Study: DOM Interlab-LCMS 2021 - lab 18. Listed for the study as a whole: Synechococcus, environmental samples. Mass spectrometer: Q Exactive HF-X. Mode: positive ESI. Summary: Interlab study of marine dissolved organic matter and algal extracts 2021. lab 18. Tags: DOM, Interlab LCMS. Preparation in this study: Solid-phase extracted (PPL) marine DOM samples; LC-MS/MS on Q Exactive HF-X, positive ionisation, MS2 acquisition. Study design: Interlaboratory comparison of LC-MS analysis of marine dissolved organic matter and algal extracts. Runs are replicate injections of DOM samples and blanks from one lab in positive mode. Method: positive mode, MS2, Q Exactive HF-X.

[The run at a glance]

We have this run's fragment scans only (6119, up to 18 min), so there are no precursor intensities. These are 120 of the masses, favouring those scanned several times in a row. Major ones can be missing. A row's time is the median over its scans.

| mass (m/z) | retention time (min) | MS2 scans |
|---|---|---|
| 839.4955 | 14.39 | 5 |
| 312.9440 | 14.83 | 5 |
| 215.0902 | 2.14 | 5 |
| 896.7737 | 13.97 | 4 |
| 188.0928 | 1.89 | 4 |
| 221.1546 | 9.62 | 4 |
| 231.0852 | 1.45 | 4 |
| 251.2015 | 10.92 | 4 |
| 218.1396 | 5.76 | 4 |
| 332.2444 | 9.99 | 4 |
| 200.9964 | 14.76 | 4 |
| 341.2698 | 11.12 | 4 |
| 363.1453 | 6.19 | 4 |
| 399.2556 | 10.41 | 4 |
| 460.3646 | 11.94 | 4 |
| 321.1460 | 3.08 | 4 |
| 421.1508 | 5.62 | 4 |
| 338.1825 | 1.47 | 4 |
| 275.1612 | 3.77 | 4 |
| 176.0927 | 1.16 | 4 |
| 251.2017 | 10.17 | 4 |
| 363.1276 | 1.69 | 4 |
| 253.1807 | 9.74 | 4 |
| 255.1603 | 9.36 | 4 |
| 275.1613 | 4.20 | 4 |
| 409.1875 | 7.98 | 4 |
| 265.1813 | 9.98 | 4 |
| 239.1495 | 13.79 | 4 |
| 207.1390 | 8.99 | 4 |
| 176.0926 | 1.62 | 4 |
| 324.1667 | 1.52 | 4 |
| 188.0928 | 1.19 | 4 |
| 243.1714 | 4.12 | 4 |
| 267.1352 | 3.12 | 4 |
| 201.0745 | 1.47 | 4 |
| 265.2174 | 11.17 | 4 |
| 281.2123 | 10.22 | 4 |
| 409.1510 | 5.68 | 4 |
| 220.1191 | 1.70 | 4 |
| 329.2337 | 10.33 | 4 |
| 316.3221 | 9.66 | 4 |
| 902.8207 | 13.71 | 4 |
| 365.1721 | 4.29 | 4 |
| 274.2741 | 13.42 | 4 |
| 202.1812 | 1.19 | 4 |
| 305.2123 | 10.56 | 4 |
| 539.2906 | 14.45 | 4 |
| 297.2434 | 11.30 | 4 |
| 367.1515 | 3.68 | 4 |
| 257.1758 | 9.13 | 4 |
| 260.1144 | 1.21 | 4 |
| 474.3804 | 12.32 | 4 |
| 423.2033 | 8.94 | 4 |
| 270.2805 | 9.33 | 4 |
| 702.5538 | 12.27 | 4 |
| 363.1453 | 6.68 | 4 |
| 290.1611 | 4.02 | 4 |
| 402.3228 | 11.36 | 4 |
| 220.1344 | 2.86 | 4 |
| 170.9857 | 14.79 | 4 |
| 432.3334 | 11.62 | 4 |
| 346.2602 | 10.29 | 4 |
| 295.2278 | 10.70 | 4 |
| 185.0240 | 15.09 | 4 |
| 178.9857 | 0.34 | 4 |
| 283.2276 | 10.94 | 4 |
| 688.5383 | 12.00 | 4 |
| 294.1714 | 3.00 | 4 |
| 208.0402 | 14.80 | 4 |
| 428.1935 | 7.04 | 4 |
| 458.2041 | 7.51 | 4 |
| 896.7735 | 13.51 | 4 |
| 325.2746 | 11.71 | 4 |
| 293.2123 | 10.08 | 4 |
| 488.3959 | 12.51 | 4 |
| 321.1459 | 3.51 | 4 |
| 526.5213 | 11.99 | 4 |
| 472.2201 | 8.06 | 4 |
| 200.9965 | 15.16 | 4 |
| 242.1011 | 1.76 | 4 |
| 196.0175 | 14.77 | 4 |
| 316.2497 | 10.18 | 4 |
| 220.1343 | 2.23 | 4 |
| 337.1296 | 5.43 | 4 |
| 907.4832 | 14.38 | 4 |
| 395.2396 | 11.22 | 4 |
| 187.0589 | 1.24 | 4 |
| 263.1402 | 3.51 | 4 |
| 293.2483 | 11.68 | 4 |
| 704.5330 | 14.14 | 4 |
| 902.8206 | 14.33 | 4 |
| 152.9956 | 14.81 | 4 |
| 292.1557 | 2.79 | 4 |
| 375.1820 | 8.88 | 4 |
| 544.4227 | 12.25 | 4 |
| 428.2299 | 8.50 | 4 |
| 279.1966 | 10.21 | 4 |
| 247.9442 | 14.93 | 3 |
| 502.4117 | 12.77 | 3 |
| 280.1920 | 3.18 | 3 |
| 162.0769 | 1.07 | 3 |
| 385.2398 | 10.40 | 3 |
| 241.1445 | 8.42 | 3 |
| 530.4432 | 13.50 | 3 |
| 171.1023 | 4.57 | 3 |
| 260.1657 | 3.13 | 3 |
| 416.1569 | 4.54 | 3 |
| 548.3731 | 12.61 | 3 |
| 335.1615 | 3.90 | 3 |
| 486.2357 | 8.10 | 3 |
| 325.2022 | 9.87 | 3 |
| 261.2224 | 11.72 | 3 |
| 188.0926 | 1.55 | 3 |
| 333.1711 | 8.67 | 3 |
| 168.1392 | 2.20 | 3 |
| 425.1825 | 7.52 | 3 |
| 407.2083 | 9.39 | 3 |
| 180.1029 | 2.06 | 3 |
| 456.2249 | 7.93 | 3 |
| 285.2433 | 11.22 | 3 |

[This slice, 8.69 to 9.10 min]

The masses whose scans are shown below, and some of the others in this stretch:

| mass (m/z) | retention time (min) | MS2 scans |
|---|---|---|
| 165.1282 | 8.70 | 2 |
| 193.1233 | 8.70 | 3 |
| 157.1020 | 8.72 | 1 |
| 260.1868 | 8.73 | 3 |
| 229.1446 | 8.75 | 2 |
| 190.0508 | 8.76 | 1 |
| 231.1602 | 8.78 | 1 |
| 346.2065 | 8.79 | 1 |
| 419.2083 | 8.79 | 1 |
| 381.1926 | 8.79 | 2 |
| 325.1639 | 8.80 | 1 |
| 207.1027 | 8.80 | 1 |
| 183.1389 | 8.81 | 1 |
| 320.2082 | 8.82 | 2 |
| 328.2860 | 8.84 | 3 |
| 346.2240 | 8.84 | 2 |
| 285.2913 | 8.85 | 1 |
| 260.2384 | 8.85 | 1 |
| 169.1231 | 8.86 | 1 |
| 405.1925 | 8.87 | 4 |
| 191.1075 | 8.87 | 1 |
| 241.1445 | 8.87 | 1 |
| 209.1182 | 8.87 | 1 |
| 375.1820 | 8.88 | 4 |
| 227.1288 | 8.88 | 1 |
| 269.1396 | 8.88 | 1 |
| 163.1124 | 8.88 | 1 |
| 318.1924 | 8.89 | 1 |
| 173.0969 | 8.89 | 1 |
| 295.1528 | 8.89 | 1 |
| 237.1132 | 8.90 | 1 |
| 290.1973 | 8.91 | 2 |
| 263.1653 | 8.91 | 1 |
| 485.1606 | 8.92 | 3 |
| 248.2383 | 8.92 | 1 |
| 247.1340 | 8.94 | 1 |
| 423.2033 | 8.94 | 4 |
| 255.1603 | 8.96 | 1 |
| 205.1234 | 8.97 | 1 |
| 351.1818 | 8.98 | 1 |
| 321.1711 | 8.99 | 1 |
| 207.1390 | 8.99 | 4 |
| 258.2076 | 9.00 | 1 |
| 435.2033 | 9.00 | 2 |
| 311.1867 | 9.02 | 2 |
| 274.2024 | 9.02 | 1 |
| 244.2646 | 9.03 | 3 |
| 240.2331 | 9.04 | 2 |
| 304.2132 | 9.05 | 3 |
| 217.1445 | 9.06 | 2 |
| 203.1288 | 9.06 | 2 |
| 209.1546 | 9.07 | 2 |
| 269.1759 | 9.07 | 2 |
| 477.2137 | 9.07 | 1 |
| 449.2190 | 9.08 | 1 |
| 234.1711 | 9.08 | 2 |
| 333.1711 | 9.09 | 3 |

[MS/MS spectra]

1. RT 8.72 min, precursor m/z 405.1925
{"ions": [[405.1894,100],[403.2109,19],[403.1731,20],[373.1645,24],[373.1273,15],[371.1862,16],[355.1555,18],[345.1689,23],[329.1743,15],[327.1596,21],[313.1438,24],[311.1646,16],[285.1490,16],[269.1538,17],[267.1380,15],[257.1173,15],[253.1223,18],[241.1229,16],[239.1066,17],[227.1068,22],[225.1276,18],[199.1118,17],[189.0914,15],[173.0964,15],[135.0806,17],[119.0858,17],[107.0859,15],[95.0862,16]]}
Ion C22H29O7+, likely [M+H]+ of C22H28O7; structure open.
Assigned peaks:
  405.1894: C22H29O7+ (precursor)
  373.1645: C21H25O6+ loss of CH4O
  355.1555: C21H23O5+
  345.1689: C20H25O5+ loss of C2H4O2
  329.1743: C20H25O4+ loss of C2H4O3
  327.1596: C20H23O4+ loss of C2H6O3
  313.1438: C19H21O4+ loss of C3H8O3
  311.1646: C20H23O3+ loss of C2H6O4
  285.1490: C18H21O3+ loss of C4H8O4
  269.1538: C18H21O2+ loss of C4H8O5
  267.1380: C18H19O2+ loss of C4H10O5
  257.1173: C16H17O3+ loss of C6H12O4
  253.1223: C17H17O2+ loss of C5H12O5
  241.1229: C16H17O2+ loss of C6H12O5
  239.1066: C16H15O2+ loss of C6H14O5
  227.1068: C15H15O2+ loss of C7H14O5
  225.1276: C16H17O+ loss of C6H12O6
  199.1118: C14H15O+
  189.0914: C12H13O2+
  173.0964: C12H13O+
  135.0806: C9H11O+
  119.0858: C9H11+
  107.0859: C8H11+
  95.0862: C7H11+
Possible structures for C22H28O7 [M+H]+ (probability):
  8% COC(=O)C1CC(OC)C(=O)C2C1(C)CCC1C(=O)OC(c3ccoc3)CC12C
  4% COC(=O)C1C2C3(C=CC(OC)C2(C)C(=O)O3)C2CCC3(OC)CC12CC31CO1
  88% something else

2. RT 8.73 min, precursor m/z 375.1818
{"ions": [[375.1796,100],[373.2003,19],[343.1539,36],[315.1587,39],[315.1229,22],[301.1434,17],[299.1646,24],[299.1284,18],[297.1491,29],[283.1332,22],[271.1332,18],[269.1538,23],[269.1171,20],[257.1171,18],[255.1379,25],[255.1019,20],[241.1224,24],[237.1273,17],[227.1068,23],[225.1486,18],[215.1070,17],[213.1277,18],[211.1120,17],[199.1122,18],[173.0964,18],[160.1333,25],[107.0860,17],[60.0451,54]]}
Ion formula probably C21H27O6+.
Assigned peaks:
  375.1796: C21H27O6+ (precursor)
  343.1539: C20H23O5+ loss of CH4O
  315.1587: C19H23O4+ loss of C2H4O2
  315.1229: C18H19O5+ loss of C3H8O
  301.1434: C18H21O4+ loss of C3H6O2
  299.1646: C19H23O3+ loss of C2H4O3
  299.1284: C18H19O4+ loss of C3H8O2
  297.1491: C19H21O3+ loss of C2H6O3
  283.1332: C18H19O3+ loss of C3H8O3
  271.1332: C17H19O3+ loss of C4H8O3
  269.1538: C18H21O2+ loss of C3H6O4
  269.1171: C17H17O3+ loss of C4H10O3
  257.1171: C16H17O3+ loss of C5H10O3
  255.1379: C17H19O2+ loss of C4H8O4
  255.1019: C16H15O3+ loss of C5H12O3
  241.1224: C16H17O2+ loss of C5H10O4
  237.1273: C17H17O+ loss of C4H10O5
  227.1068: C15H15O2+ loss of C6H12O4
  225.1486: C13H21O3+ loss of C8H6O3
  215.1070: C14H15O2+ loss of C7H12O4
  213.1277: C15H17O+ loss of C6H10O5
  211.1120: C15H15O+ loss of C6H12O5
  199.1122: C14H15O+ loss of C7H12O5
  173.0964: C12H13O+
  107.0860: C8H11+

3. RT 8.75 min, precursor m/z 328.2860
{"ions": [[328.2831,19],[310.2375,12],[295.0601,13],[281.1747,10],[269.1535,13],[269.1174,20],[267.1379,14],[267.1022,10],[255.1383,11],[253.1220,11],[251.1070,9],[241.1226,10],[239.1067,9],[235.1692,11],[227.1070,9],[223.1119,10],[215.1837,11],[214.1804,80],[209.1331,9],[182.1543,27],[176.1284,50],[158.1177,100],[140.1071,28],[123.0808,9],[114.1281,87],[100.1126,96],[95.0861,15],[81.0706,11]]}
Ion formula probably C19H38NO3+.
Assigned peaks:
  328.2831: C19H38NO3+ (precursor)
  214.1804: C12H24NO2+ loss of C7H14O
  182.1543: C11H20NO+ loss of C8H18O2
  176.1284: C8H18NO3+ loss of C11H20
  158.1177: C8H16NO2+ loss of C11H22O
  140.1071: C8H14NO+ loss of C11H24O2
  123.0808: C8H11O+
  114.1281: C7H16N+
  100.1126: C6H14N+
  95.0861: C7H11+
  81.0706: C6H9+

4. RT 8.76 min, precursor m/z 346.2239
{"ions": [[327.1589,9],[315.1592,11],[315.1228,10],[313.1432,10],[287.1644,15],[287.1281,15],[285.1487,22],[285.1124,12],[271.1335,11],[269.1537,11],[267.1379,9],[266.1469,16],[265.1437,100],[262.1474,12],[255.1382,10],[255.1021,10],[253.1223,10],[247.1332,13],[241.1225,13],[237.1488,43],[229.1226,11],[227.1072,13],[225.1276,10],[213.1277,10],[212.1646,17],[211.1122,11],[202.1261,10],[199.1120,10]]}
Ion C17H32NO6+, likely [M+NH4]+ of C17H28O6; structure open.

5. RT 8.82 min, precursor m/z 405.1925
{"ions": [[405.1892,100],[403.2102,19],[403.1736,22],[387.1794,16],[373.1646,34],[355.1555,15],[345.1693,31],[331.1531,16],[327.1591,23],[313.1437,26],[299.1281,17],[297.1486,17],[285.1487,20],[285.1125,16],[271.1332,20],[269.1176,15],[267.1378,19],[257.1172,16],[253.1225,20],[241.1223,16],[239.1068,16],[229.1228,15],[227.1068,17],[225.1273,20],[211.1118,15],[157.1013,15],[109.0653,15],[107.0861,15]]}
Ion C22H29O7+, likely [M+H]+ of C22H28O7; structure open.
Assigned peaks:
  405.1892: C22H29O7+ (precursor)
  387.1794: C22H27O6+ loss of H2O
  373.1646: C21H25O6+ loss of CH4O
  355.1555: C21H23O5+
  345.1693: C20H25O5+ loss of C2H4O2
  331.1531: C19H23O5+ loss of C3H6O2
  327.1591: C20H23O4+ loss of C2H6O3
  313.1437: C19H21O4+ loss of C3H8O3
  299.1281: C18H19O4+ loss of C4H10O3
  297.1486: C19H21O3+ loss of C3H8O4
  285.1487: C18H21O3+ loss of C4H8O4
  285.1125: C17H17O4+ loss of C5H12O3
  271.1332: C17H19O3+ loss of C5H10O4
  269.1176: C17H17O3+ loss of C5H12O4
  267.1378: C18H19O2+ loss of C4H10O5
  257.1172: C16H17O3+ loss of C6H12O4
  253.1225: C17H17O2+ loss of C5H12O5
  241.1223: C16H17O2+ loss of C6H12O5
  239.1068: C16H15O2+ loss of C6H14O5
  229.1228: C15H17O2+ loss of C7H12O5
  227.1068: C15H15O2+ loss of C7H14O5
  225.1273: C16H17O+ loss of C6H12O6
  211.1118: C15H15O+ loss of C7H14O6
  157.1013: C12H13+
  109.0653: C7H9O+
  107.0861: C8H11+
Possible structures for C22H28O7 [M+H]+ (probability):
  15% COC(=O)C1CC(OC)C(=O)C2C1(C)CCC1C(=O)OC(c3ccoc3)CC12C
  4% COC1=CC(=O)C2CC3OC(OC)CC4C(C)=C(OC)C(=O)C(C2(C)C1=O)C34C
  81% something else

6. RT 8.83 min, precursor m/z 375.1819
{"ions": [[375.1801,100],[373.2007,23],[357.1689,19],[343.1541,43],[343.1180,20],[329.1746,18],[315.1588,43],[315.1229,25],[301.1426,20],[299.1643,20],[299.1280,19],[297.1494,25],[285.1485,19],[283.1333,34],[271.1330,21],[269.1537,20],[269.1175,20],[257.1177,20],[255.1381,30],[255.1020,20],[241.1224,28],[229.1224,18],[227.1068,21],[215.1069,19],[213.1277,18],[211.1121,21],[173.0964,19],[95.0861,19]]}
Ion formula C21H27O6+; adduct and structure open.
Assigned peaks:
  375.1801: C21H27O6+ (precursor)
  357.1689: C21H25O5+ loss of H2O
  343.1541: C20H23O5+ loss of CH4O
  329.1746: C20H25O4+ loss of CH2O2
  315.1588: C19H23O4+ loss of C2H4O2
  315.1229: C18H19O5+ loss of C3H8O
  301.1426: C18H21O4+ loss of C3H6O2
  299.1643: C19H23O3+ loss of C2H4O3
  299.1280: C18H19O4+ loss of C3H8O2
  297.1494: C19H21O3+ loss of C2H6O3
  285.1485: C18H21O3+ loss of C3H6O3
  283.1333: C18H19O3+ loss of C3H8O3
  271.1330: C17H19O3+ loss of C4H8O3
  269.1537: C18H21O2+ loss of C3H6O4
  269.1175: C17H17O3+ loss of C4H10O3
  257.1177: C16H17O3+ loss of C5H10O3
  255.1381: C17H19O2+ loss of C4H8O4
  255.1020: C16H15O3+ loss of C5H12O3
  241.1224: C16H17O2+ loss of C5H10O4
  229.1224: C15H17O2+ loss of C6H10O4
  227.1068: C15H15O2+ loss of C6H12O4
  215.1069: C14H15O2+ loss of C7H12O4
  213.1277: C15H17O+ loss of C6H10O5
  211.1121: C15H15O+ loss of C6H12O5
  173.0964: C12H13O+
  95.0861: C7H11+

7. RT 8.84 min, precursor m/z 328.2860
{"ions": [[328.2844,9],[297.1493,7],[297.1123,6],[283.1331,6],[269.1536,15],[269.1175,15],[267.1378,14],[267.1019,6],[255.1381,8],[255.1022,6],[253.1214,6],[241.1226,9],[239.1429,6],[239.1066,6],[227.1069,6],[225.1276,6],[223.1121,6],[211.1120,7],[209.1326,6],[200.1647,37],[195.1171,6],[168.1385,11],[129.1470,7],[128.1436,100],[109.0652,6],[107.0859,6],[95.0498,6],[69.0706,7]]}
Ion formula C19H38NO3+; adduct and structure open.
Assigned peaks:
  328.2844: C19H38NO3+ (precursor)
  200.1647: C11H22NO2+ loss of C8H16O
  168.1385: C10H18NO+ loss of C9H20O2
  128.1436: C8H18N+
  109.0652: C7H9O+
  107.0859: C8H11+
  95.0498: C6H7O+
  69.0706: C5H9+

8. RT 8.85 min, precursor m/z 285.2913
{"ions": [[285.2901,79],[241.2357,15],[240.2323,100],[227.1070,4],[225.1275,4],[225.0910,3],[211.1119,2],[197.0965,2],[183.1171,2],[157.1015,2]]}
[M+H]+ of C17H36N2O; probably N-[3-(Dimethylamino)propyl]dodecanamide, CCCCCCCCCCCC(=O)NCCCN(C)C or a near isomer. This scan alone may not settle the call.
Assigned peaks:
  285.2901: C17H37N2O+ (precursor)
  240.2323: C15H30NO+ loss of C2H7N

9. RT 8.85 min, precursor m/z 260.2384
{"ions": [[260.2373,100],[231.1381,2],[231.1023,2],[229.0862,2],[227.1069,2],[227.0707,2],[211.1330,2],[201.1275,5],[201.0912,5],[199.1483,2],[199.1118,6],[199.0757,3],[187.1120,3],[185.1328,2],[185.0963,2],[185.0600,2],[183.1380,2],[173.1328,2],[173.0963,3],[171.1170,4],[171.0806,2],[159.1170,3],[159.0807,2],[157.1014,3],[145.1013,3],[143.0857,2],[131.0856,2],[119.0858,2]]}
Ion formula probably C18H30N+.

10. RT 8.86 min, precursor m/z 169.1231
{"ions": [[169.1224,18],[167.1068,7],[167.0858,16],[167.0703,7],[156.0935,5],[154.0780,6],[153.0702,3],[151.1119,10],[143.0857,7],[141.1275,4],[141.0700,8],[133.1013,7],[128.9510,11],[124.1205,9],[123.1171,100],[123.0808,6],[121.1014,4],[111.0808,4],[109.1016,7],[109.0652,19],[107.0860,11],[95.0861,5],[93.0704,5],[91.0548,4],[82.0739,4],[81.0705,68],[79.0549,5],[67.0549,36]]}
Ion formula C10H17O2+; adduct and structure open.
Assigned peaks:
  169.1224: C10H17O2+ (precursor)
  151.1119: C10H15O+ loss of H2O
  133.1013: C10H13+ loss of 2 H2O
  123.1171: C9H15+ loss of CH2O2
  123.0808: C8H11O+ loss of C2H6O
  111.0808: C7H11O+ loss of C3H6O
  109.1016: C8H13+ loss of C2H4O2
  109.0652: C7H9O+ loss of C3H8O
  107.0860: C8H11+ loss of C2H6O2
  95.0861: C7H11+ loss of C3H6O2
  93.0704: C7H9+ loss of C3H8O2
  81.0705: C6H9+ loss of C4H8O2
  79.0549: C6H7+ loss of C4H10O2
  67.0549: C5H7+ loss of C5H10O2

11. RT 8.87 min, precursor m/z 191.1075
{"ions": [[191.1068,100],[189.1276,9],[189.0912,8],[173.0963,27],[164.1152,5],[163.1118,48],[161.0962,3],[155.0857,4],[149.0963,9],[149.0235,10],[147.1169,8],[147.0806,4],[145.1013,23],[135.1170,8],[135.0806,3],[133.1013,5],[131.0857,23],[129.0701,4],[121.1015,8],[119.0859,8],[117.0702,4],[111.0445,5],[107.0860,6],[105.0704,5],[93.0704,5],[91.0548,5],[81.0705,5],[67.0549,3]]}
Ion formula C12H15O2+; adduct and structure open.
Assigned peaks:
  191.1068: C12H15O2+ (precursor)
  173.0963: C12H13O+ loss of H2O
  163.1118: C11H15O+ loss of CO
  161.0962: C11H13O+ loss of CH2O
  155.0857: C12H11+ loss of 2 H2O
  149.0963: C10H13O+ loss of C2H2O
  147.1169: C11H15+ loss of CO2
  147.0806: C10H11O+ loss of C2H4O
  145.1013: C11H13+ loss of CH2O2
  135.1170: C10H15+ loss of C2O2
  135.0806: C9H11O+ loss of C3H4O
  133.1013: C10H13+ loss of C2H2O2
  131.0857: C10H11+ loss of C2H4O2
  129.0701: C10H9+ loss of C2H6O2
  121.1015: C9H13+ loss of C3H2O2
  119.0859: C9H11+ loss of C3H4O2
  117.0702: C9H9+ loss of C3H6O2
  111.0445: C6H7O2+ loss of C6H8
  107.0860: C8H11+ loss of C4H4O2
  105.0704: C8H9+ loss of C4H6O2
  93.0704: C7H9+ loss of C5H6O2
  91.0548: C7H7+ loss of C5H8O2
  81.0705: C6H9+ loss of C6H6O2
  67.0549: C5H7+ loss of C7H8O2

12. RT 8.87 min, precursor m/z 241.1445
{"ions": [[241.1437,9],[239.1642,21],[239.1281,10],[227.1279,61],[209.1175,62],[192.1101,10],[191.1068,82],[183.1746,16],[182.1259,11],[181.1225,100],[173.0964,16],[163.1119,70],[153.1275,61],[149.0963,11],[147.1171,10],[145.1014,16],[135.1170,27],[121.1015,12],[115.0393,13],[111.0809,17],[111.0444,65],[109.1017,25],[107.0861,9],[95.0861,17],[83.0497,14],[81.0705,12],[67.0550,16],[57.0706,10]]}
Ion C13H21O4+, likely [M+H]+ of C13H20O4; structure open.
Assigned peaks:
  241.1437: C13H21O4+ (precursor)
  227.1279: C12H19O4+ loss of CH2
  209.1175: C12H17O3+ loss of CH4O
  191.1068: C12H15O2+
  181.1225: C11H17O2+ loss of C2H4O2
  173.0964: C12H13O+
  163.1119: C11H15O+ loss of C2H6O3
  153.1275: C10H17O+ loss of C3H4O3
  149.0963: C10H13O+ loss of C3H8O3
  147.1171: C11H15+ loss of C2H6O4
  145.1014: C11H13+
  135.1170: C10H15+ loss of C3H6O4
  121.1015: C9H13+ loss of C4H8O4
  115.0393: C5H7O3+ loss of C8H14O
  111.0809: C7H11O+ loss of C6H10O3
  111.0444: C6H7O2+ loss of C7H14O2
  109.1017: C8H13+ loss of C5H8O4
  107.0861: C8H11+ loss of C5H10O4
  95.0861: C7H11+ loss of C6H10O4
  83.0497: C5H7O+ loss of C8H14O3
  81.0705: C6H9+ loss of C7H12O4
  67.0550: C5H7+ loss of C8H14O4
  57.0706: C4H9+ loss of C9H12O4
Possible structures for C13H20O4 [M+H]+ (probability):
  9% methyl 7-(3-hydroxy-5-oxocyclopenten-1-yl)heptanoate, COC(=O)CCCCCCC1=CC(O)CC1=O
  9% methyl 7-(2,5-dioxocyclopentyl)heptanoate, COC(=O)CCCCCCC1C(=O)CCC1=O
  4% methyl 7-(2-methyl-5-oxo-2H-furan-4-yl)heptanoate, COC(=O)CCCCCCC1=CC(C)OC1=O
  4% methyl 7-(4-hydroxy-5-oxocyclopenten-1-yl)heptanoate, COC(=O)CCCCCCC1=CCC(O)C1=O
  74% something else

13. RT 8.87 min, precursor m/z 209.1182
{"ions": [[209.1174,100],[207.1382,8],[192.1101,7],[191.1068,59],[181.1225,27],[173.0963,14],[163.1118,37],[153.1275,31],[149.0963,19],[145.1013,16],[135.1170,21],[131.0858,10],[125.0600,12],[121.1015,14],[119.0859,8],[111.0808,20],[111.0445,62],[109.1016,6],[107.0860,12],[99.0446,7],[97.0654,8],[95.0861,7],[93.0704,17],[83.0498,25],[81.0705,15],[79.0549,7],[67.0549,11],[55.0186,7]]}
Ion formula C12H17O3+; adduct and structure open.
Assigned peaks:
  209.1174: C12H17O3+ (precursor)
  191.1068: C12H15O2+ loss of H2O
  181.1225: C11H17O2+ loss of CO
  173.0963: C12H13O+ loss of 2 H2O
  163.1118: C11H15O+ loss of CH2O2
  153.1275: C10H17O+ loss of C2O2
  149.0963: C10H13O+ loss of C2H4O2
  145.1013: C11H13+ loss of CH2O2 + H2O
  135.1170: C10H15+ loss of C2H2O3
  131.0858: C10H11+ loss of C2H6O3
  125.0600: C7H9O2+ loss of C5H8O
  121.1015: C9H13+ loss of C3H4O3
  119.0859: C9H11+ loss of C3H6O3
  111.0808: C7H11O+ loss of C5H6O2
  111.0445: C6H7O2+ loss of C6H10O
  109.1016: C8H13+ loss of C4H4O3
  107.0860: C8H11+ loss of C4H6O3
  99.0446: C5H7O2+ loss of C7H10O
  97.0654: C6H9O+ loss of C6H8O2
  95.0861: C7H11+ loss of C5H6O3
  93.0704: C7H9+ loss of C5H8O3
  83.0498: C5H7O+ loss of C7H10O2
  81.0705: C6H9+ loss of C6H8O3
  79.0549: C6H7+ loss of C6H10O3
  67.0549: C5H7+ loss of C7H10O3
  55.0186: C3H3O+ loss of C9H14O2

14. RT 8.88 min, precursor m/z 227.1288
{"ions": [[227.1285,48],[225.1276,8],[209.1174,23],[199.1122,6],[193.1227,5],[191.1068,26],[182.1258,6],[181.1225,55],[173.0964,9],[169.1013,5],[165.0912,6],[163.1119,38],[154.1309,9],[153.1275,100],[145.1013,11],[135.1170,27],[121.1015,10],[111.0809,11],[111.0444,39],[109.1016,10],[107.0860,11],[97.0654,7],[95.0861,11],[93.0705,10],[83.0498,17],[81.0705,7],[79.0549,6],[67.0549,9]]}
Ion formula C12H19O4+; adduct and structure open.
Assigned peaks:
  227.1285: C12H19O4+ (precursor)
  209.1174: C12H17O3+ loss of H2O
  191.1068: C12H15O2+ loss of 2 H2O
  181.1225: C11H17O2+ loss of CH2O2
  173.0964: C12H13O+ loss of 3 H2O
  165.0912: C10H13O2+ loss of C2H6O2
  163.1119: C11H15O+ loss of CH2O2 + H2O
  153.1275: C10H17O+ loss of C2H2O3
  145.1013: C11H13+
  135.1170: C10H15+ loss of C2H4O4
  121.1015: C9H13+ loss of C3H6O4
  111.0809: C7H11O+ loss of C5H8O3
  111.0444: C6H7O2+ loss of C6H12O2
  109.1016: C8H13+ loss of C4H6O4
  107.0860: C8H11+ loss of C4H8O4
  97.0654: C6H9O+ loss of C6H10O3
  95.0861: C7H11+ loss of C5H8O4
  93.0705: C7H9+ loss of C5H10O4
  83.0498: C5H7O+ loss of C7H12O3
  81.0705: C6H9+ loss of C6H10O4
  79.0549: C6H7+ loss of C6H12O4
  67.0549: C5H7+ loss of C7H12O4

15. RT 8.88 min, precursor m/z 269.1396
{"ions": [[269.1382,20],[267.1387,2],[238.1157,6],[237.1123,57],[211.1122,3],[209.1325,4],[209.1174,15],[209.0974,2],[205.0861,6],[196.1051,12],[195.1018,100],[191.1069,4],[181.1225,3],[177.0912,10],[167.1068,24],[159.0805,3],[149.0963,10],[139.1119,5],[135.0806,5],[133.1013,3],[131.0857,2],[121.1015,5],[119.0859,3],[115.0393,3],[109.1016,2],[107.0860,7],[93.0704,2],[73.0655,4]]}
Ion C14H21O5+, likely [M+H]+ of C14H20O5; structure open.
Assigned peaks:
  269.1382: C14H21O5+ (precursor)
  237.1123: C13H17O4+ loss of CH4O
  209.1174: C12H17O3+ loss of C2H4O2
  205.0861: C12H13O3+
  195.1018: C11H15O3+ loss of C3H6O2
  191.1069: C12H15O2+ loss of C2H6O3
  177.0912: C11H13O2+ loss of C3H8O3
  167.1068: C10H15O2+ loss of C4H6O3
  149.0963: C10H13O+ loss of C4H8O4
  139.1119: C9H15O+ loss of C5H6O4
  135.0806: C9H11O+ loss of C5H10O4
  121.1015: C9H13+ loss of C5H8O5
  107.0860: C8H11+ loss of C6H10O5

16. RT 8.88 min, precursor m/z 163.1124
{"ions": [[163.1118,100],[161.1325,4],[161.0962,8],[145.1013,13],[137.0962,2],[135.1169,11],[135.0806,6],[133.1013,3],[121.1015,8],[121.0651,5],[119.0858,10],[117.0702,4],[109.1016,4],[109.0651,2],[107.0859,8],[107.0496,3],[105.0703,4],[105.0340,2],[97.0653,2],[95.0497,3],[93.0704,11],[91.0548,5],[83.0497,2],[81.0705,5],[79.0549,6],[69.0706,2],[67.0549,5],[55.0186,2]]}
Ion formula C11H15O+; adduct and structure open.
Assigned peaks:
  163.1118: C11H15O+ (precursor)
  145.1013: C11H13+ loss of H2O
  137.0962: C9H13O+ loss of C2H2
  135.1169: C10H15+ loss of CO
  135.0806: C9H11O+ loss of C2H4
  133.1013: C10H13+ loss of CH2O
  121.1015: C9H13+ loss of C2H2O
  121.0651: C8H9O+ loss of C3H6
  119.0858: C9H11+ loss of C2H4O
  117.0702: C9H9+ loss of C2H6O
  109.1016: C8H13+ loss of C3H2O
  109.0651: C7H9O+ loss of C4H6
  107.0859: C8H11+ loss of C3H4O
  107.0496: C7H7O+ loss of C4H8
  105.0703: C8H9+ loss of C3H6O
  105.0340: C7H5O+ loss of C4H10
  97.0653: C6H9O+ loss of C5H6
  95.0497: C6H7O+ loss of C5H8
  93.0704: C7H9+ loss of C4H6O
  91.0548: C7H7+ loss of C4H8O
  83.0497: C5H7O+ loss of C6H8
  81.0705: C6H9+ loss of C5H6O
  79.0549: C6H7+ loss of C5H8O
  69.0706: C5H9+ loss of C6H6O
  67.0549: C5H7+ loss of C6H8O
  55.0186: C3H3O+ loss of C8H12

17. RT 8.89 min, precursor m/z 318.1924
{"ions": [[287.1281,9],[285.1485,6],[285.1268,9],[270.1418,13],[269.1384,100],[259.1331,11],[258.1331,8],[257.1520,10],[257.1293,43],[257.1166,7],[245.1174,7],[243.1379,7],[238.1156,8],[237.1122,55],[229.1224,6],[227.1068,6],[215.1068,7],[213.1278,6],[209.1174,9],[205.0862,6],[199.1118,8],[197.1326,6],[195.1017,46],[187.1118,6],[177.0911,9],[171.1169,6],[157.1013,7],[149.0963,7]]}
Ion C15H28NO6+, likely [M+NH4]+ of C15H24O6; structure open.
Assigned peaks:
  269.1384: C14H21O5+
  237.1122: C13H17O4+
  229.1224: C15H17O2+
  215.1068: C14H15O2+
  209.1174: C12H17O3+
  205.0862: C12H13O3+
  199.1118: C14H15O+
  187.1118: C13H15O+
  171.1169: C13H15+
  157.1013: C12H13+
  149.0963: C10H13O+

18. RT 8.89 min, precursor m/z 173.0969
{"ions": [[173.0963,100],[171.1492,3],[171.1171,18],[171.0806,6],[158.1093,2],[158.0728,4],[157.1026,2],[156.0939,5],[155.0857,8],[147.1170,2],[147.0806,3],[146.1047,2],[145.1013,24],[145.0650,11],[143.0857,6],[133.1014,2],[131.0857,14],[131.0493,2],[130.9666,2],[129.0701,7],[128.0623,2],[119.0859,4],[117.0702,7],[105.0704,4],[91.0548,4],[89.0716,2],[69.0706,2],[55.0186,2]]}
Ion formula C12H13O+; adduct and structure open.
Assigned peaks:
  173.0963: C12H13O+ (precursor)
  158.0728: C11H10O+•
  156.0939: C12H12+•
  155.0857: C12H11+ loss of H2O
  147.0806: C10H11O+ loss of C2H2
  145.1013: C11H13+ loss of CO
  145.0650: C10H9O+ loss of C2H4
  143.0857: C11H11+ loss of CH2O
  131.0857: C10H11+ loss of C2H2O
  131.0493: C9H7O+ loss of C3H6
  129.0701: C10H9+ loss of C2H4O
  119.0859: C9H11+ loss of C3H2O
  117.0702: C9H9+ loss of C3H4O
  105.0704: C8H9+ loss of C4H4O
  91.0548: C7H7+ loss of C5H6O
  69.0706: C5H9+ loss of C7H4O
  55.0186: C3H3O+ loss of C9H10

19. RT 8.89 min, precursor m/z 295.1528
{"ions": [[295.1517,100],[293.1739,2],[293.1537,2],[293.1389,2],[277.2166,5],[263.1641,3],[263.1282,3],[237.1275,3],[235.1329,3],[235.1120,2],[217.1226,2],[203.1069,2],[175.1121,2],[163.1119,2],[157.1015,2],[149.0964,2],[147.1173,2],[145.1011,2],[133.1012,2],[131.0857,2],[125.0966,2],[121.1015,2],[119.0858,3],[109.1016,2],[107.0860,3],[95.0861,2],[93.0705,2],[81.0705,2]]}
Ion C14H24NaO5+, likely [M+Na]+ of C14H24O5; structure open. This ion alone may not settle the call.
Assigned peaks:
  295.1517: C14H24NaO5+ (precursor)
  235.1329: C14H19O3+
  217.1226: C14H17O2+
  203.1069: C13H15O2+
  175.1121: C12H15O+
  163.1119: C11H15O+
  157.1015: C12H13+
  149.0964: C10H13O+
  147.1173: C11H15+
  145.1011: C11H13+
  133.1012: C10H13+
  131.0857: C10H11+
  125.0966: C8H13O+ loss of C6H11NaO4
  121.1015: C9H13+ loss of C5H11NaO5
  119.0858: C9H11+
  109.1016: C8H13+ loss of C6H11NaO5
  107.0860: C8H11+ loss of C6H13NaO5
  95.0861: C7H11+
  93.0705: C7H9+
  81.0705: C6H9+

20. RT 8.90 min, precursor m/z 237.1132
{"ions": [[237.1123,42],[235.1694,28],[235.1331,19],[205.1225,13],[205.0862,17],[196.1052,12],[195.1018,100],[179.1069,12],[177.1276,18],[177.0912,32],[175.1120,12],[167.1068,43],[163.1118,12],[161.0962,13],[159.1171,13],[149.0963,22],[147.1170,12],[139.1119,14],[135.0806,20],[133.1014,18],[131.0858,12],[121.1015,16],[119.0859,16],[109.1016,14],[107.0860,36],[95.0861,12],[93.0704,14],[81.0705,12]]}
Ion formula C13H17O4+; adduct and structure open.
Assigned peaks:
  237.1123: C13H17O4+ (precursor)
  205.0862: C12H13O3+ loss of CH4O
  195.1018: C11H15O3+ loss of C2H2O
  179.1069: C11H15O2+ loss of C2H2O2
  177.0912: C11H13O2+ loss of C2H4O2
  175.1120: C12H15O+ loss of CH2O3
  167.1068: C10H15O2+ loss of C3H2O2
  163.1118: C11H15O+ loss of C2H2O3
  161.0962: C11H13O+ loss of C2H4O3
  159.1171: C12H15+ loss of CH2O4
  149.0963: C10H13O+ loss of C3H4O3
  147.1170: C11H15+ loss of C2H2O4
  139.1119: C9H15O+ loss of C4H2O3
  135.0806: C9H11O+ loss of C4H6O3
  133.1014: C10H13+ loss of C3H4O4
  131.0858: C10H11+ loss of C3H6O4
  121.1015: C9H13+ loss of C4H4O4
  119.0859: C9H11+ loss of C4H6O4
  109.1016: C8H13+ loss of C5H4O4
  107.0860: C8H11+ loss of C5H6O4
  95.0861: C7H11+ loss of C6H6O4
  93.0704: C7H9+ loss of C6H8O4
  81.0705: C6H9+ loss of C7H8O4

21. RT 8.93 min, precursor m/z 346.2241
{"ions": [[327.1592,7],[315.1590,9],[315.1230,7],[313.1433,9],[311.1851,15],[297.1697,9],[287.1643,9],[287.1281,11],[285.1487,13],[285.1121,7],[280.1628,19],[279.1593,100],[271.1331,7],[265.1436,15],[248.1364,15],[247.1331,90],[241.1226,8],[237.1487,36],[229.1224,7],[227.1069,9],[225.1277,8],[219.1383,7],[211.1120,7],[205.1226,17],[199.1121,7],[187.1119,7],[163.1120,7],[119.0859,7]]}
Ion C17H32NO6+, likely [M+NH4]+ of C17H28O6; structure open.
Assigned peaks:
  311.1851: C17H27O5+ loss of H2O + NH3
  297.1697: C16H25O5+
  279.1593: C16H23O4+
  265.1436: C15H21O4+
  247.1331: C15H19O3+
  237.1487: C14H21O3+
  229.1224: C15H17O2+
  219.1383: C14H19O2+
  199.1121: C14H15O+
  187.1119: C13H15O+
  163.1120: C11H15O+
  119.0859: C9H11+

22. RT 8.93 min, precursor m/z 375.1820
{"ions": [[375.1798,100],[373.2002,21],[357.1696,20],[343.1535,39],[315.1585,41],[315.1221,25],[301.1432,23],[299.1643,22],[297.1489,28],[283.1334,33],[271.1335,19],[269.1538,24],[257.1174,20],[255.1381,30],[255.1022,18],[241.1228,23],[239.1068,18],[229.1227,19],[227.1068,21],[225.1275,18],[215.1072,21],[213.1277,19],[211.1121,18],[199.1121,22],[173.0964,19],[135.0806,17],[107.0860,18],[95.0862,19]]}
Ion formula C21H27O6+; adduct and structure open.
Assigned peaks:
  375.1798: C21H27O6+ (precursor)
  357.1696: C21H25O5+ loss of H2O
  343.1535: C20H23O5+ loss of CH4O
  315.1585: C19H23O4+ loss of C2H4O2
  315.1221: C18H19O5+ loss of C3H8O
  301.1432: C18H21O4+ loss of C3H6O2
  299.1643: C19H23O3+ loss of C2H4O3
  297.1489: C19H21O3+ loss of C2H6O3
  283.1334: C18H19O3+ loss of C3H8O3
  271.1335: C17H19O3+ loss of C4H8O3
  269.1538: C18H21O2+ loss of C3H6O4
  257.1174: C16H17O3+ loss of C5H10O3
  255.1381: C17H19O2+ loss of C4H8O4
  255.1022: C16H15O3+ loss of C5H12O3
  241.1228: C16H17O2+ loss of C5H10O4
  239.1068: C16H15O2+ loss of C5H12O4
  229.1227: C15H17O2+ loss of C6H10O4
  227.1068: C15H15O2+ loss of C6H12O4
  225.1275: C16H17O+ loss of C5H10O5
  215.1072: C14H15O2+ loss of C7H12O4
  213.1277: C15H17O+ loss of C6H10O5
  211.1121: C15H15O+ loss of C6H12O5
  199.1121: C14H15O+ loss of C7H12O5
  173.0964: C12H13O+
  135.0806: C9H11O+
  107.0860: C8H11+
  95.0862: C7H11+

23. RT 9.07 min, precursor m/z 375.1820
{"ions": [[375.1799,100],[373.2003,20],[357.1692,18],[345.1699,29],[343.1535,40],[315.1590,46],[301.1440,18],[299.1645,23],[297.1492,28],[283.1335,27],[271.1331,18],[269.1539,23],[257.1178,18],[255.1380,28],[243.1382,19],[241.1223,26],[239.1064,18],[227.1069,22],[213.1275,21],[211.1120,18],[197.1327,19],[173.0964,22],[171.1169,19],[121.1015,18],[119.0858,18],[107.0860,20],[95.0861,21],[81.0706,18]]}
Ion C21H27O6+, likely [M+H]+ of C21H26O6; structure open.
Assigned peaks:
  375.1799: C21H27O6+ (precursor)
  357.1692: C21H25O5+ loss of H2O
  345.1699: C20H25O5+ loss of CH2O
  343.1535: C20H23O5+ loss of CH4O
  315.1590: C19H23O4+ loss of C2H4O2
  301.1440: C18H21O4+ loss of C3H6O2
  299.1645: C19H23O3+ loss of C2H4O3
  297.1492: C19H21O3+ loss of C2H6O3
  283.1335: C18H19O3+ loss of C3H8O3
  271.1331: C17H19O3+ loss of C4H8O3
  269.1539: C18H21O2+ loss of C3H6O4
  257.1178: C16H17O3+ loss of C5H10O3
  255.1380: C17H19O2+ loss of C4H8O4
  243.1382: C16H19O2+ loss of C5H8O4
  241.1223: C16H17O2+ loss of C5H10O4
  239.1064: C16H15O2+ loss of C5H12O4
  227.1069: C15H15O2+ loss of C6H12O4
  213.1275: C15H17O+ loss of C6H10O5
  211.1120: C15H15O+ loss of C6H12O5
  197.1327: C15H17+ loss of C6H10O6
  173.0964: C12H13O+
  171.1169: C13H15+
  121.1015: C9H13+
  119.0858: C9H11+
  107.0860: C8H11+
  95.0861: C7H11+
  81.0706: C6H9+

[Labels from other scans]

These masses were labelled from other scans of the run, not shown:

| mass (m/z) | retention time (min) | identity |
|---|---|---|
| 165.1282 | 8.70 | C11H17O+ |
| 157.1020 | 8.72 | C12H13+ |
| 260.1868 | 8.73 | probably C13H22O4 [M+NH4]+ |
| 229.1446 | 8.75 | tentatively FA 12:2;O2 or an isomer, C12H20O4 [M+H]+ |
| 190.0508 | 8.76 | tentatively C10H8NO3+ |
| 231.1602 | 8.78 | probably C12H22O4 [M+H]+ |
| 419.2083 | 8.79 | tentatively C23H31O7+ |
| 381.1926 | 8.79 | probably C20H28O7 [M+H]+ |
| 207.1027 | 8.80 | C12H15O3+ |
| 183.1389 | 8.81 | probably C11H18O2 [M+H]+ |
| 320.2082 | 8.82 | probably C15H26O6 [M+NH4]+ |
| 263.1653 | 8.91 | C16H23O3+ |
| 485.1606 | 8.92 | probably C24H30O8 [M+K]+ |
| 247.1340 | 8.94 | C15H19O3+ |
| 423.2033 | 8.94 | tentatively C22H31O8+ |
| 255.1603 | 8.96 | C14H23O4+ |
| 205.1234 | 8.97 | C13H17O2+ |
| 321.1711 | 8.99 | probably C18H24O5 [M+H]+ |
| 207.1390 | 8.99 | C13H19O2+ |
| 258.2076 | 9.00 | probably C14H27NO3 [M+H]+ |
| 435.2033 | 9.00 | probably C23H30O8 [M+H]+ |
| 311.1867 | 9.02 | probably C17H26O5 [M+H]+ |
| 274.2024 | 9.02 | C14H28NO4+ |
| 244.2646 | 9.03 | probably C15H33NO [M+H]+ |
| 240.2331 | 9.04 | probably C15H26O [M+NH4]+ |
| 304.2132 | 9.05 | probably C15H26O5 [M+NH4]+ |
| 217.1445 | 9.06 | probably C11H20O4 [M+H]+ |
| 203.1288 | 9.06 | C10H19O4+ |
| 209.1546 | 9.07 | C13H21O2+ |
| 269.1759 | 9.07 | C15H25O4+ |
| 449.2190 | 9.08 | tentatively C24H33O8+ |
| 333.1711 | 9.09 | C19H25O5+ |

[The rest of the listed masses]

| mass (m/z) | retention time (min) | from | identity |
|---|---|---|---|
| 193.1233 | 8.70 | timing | probably [M+H-2H2O]+ of the molecule that gives 229.1446 (tentatively FA 12:2;O2 or an isomer) |
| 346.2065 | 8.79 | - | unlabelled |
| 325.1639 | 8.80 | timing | probably [M+Na]+ of the molecule that gives 320.2082 (C15H26O6) |
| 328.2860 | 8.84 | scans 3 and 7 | tentatively C19H38NO3+ |
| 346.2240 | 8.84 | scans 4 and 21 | probably C17H28O6 [M+NH4]+ |
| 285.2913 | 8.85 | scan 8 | likely N-[3-(Dimethylamino)propyl]dodecanamide or an isomer, C17H36N2O [M+H]+, usually a lab contaminant |
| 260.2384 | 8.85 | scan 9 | tentatively C18H30N+ |
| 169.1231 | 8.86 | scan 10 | C10H17O2+ |
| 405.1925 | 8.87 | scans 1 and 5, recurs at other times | probably C22H28O7 [M+H]+ (perhaps background, or a peak's tail) |
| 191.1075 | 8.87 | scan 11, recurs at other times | C12H15O2+ (perhaps background, or a peak's tail) |
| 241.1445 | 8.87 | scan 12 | probably C13H20O4 [M+H]+ |
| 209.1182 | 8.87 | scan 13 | C12H17O3+ |
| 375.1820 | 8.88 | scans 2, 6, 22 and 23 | probably C21H26O6 [M+H]+ |
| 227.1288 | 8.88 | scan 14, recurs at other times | C12H19O4+ (perhaps background, or a peak's tail) |
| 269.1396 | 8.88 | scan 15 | probably C14H20O5 [M+H]+ |
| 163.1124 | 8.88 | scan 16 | C11H15O+ |
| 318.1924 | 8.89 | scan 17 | probably C15H24O6 [M+NH4]+ |
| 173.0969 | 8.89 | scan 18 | C12H13O+ |
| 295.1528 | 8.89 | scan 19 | probably C14H24O5 [M+Na]+ |
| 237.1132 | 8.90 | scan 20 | C13H17O4+ |
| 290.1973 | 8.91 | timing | probably [M+NH4]+ of the molecule that gives 295.1528 (C14H24O5) |
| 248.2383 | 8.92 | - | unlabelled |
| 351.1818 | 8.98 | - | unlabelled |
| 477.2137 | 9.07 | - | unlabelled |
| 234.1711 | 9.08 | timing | probably [M+NH4]+ of the molecule that gives 217.1445 (C11H20O4) |

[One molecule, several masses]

- At 8.75 min, 2 masses probably come from one molecule, tentatively FA 12:2;O2 or an isomer (C12H20O4): 229.1446 [M+H]+ and 193.1233 [M+H-2H2O]+.
- At 8.82 min, 2 masses probably come from one molecule, C15H26O6: 320.2082 [M+NH4]+ and 325.1639 [M+Na]+.
- At 8.89 min, 2 masses probably come from one molecule, C14H24O5: 295.1528 [M+Na]+ and 290.1973 [M+NH4]+.
- At 9.06 min, 2 masses probably come from one molecule, C11H20O4: 217.1445 [M+H]+ and 234.1711 [M+NH4]+.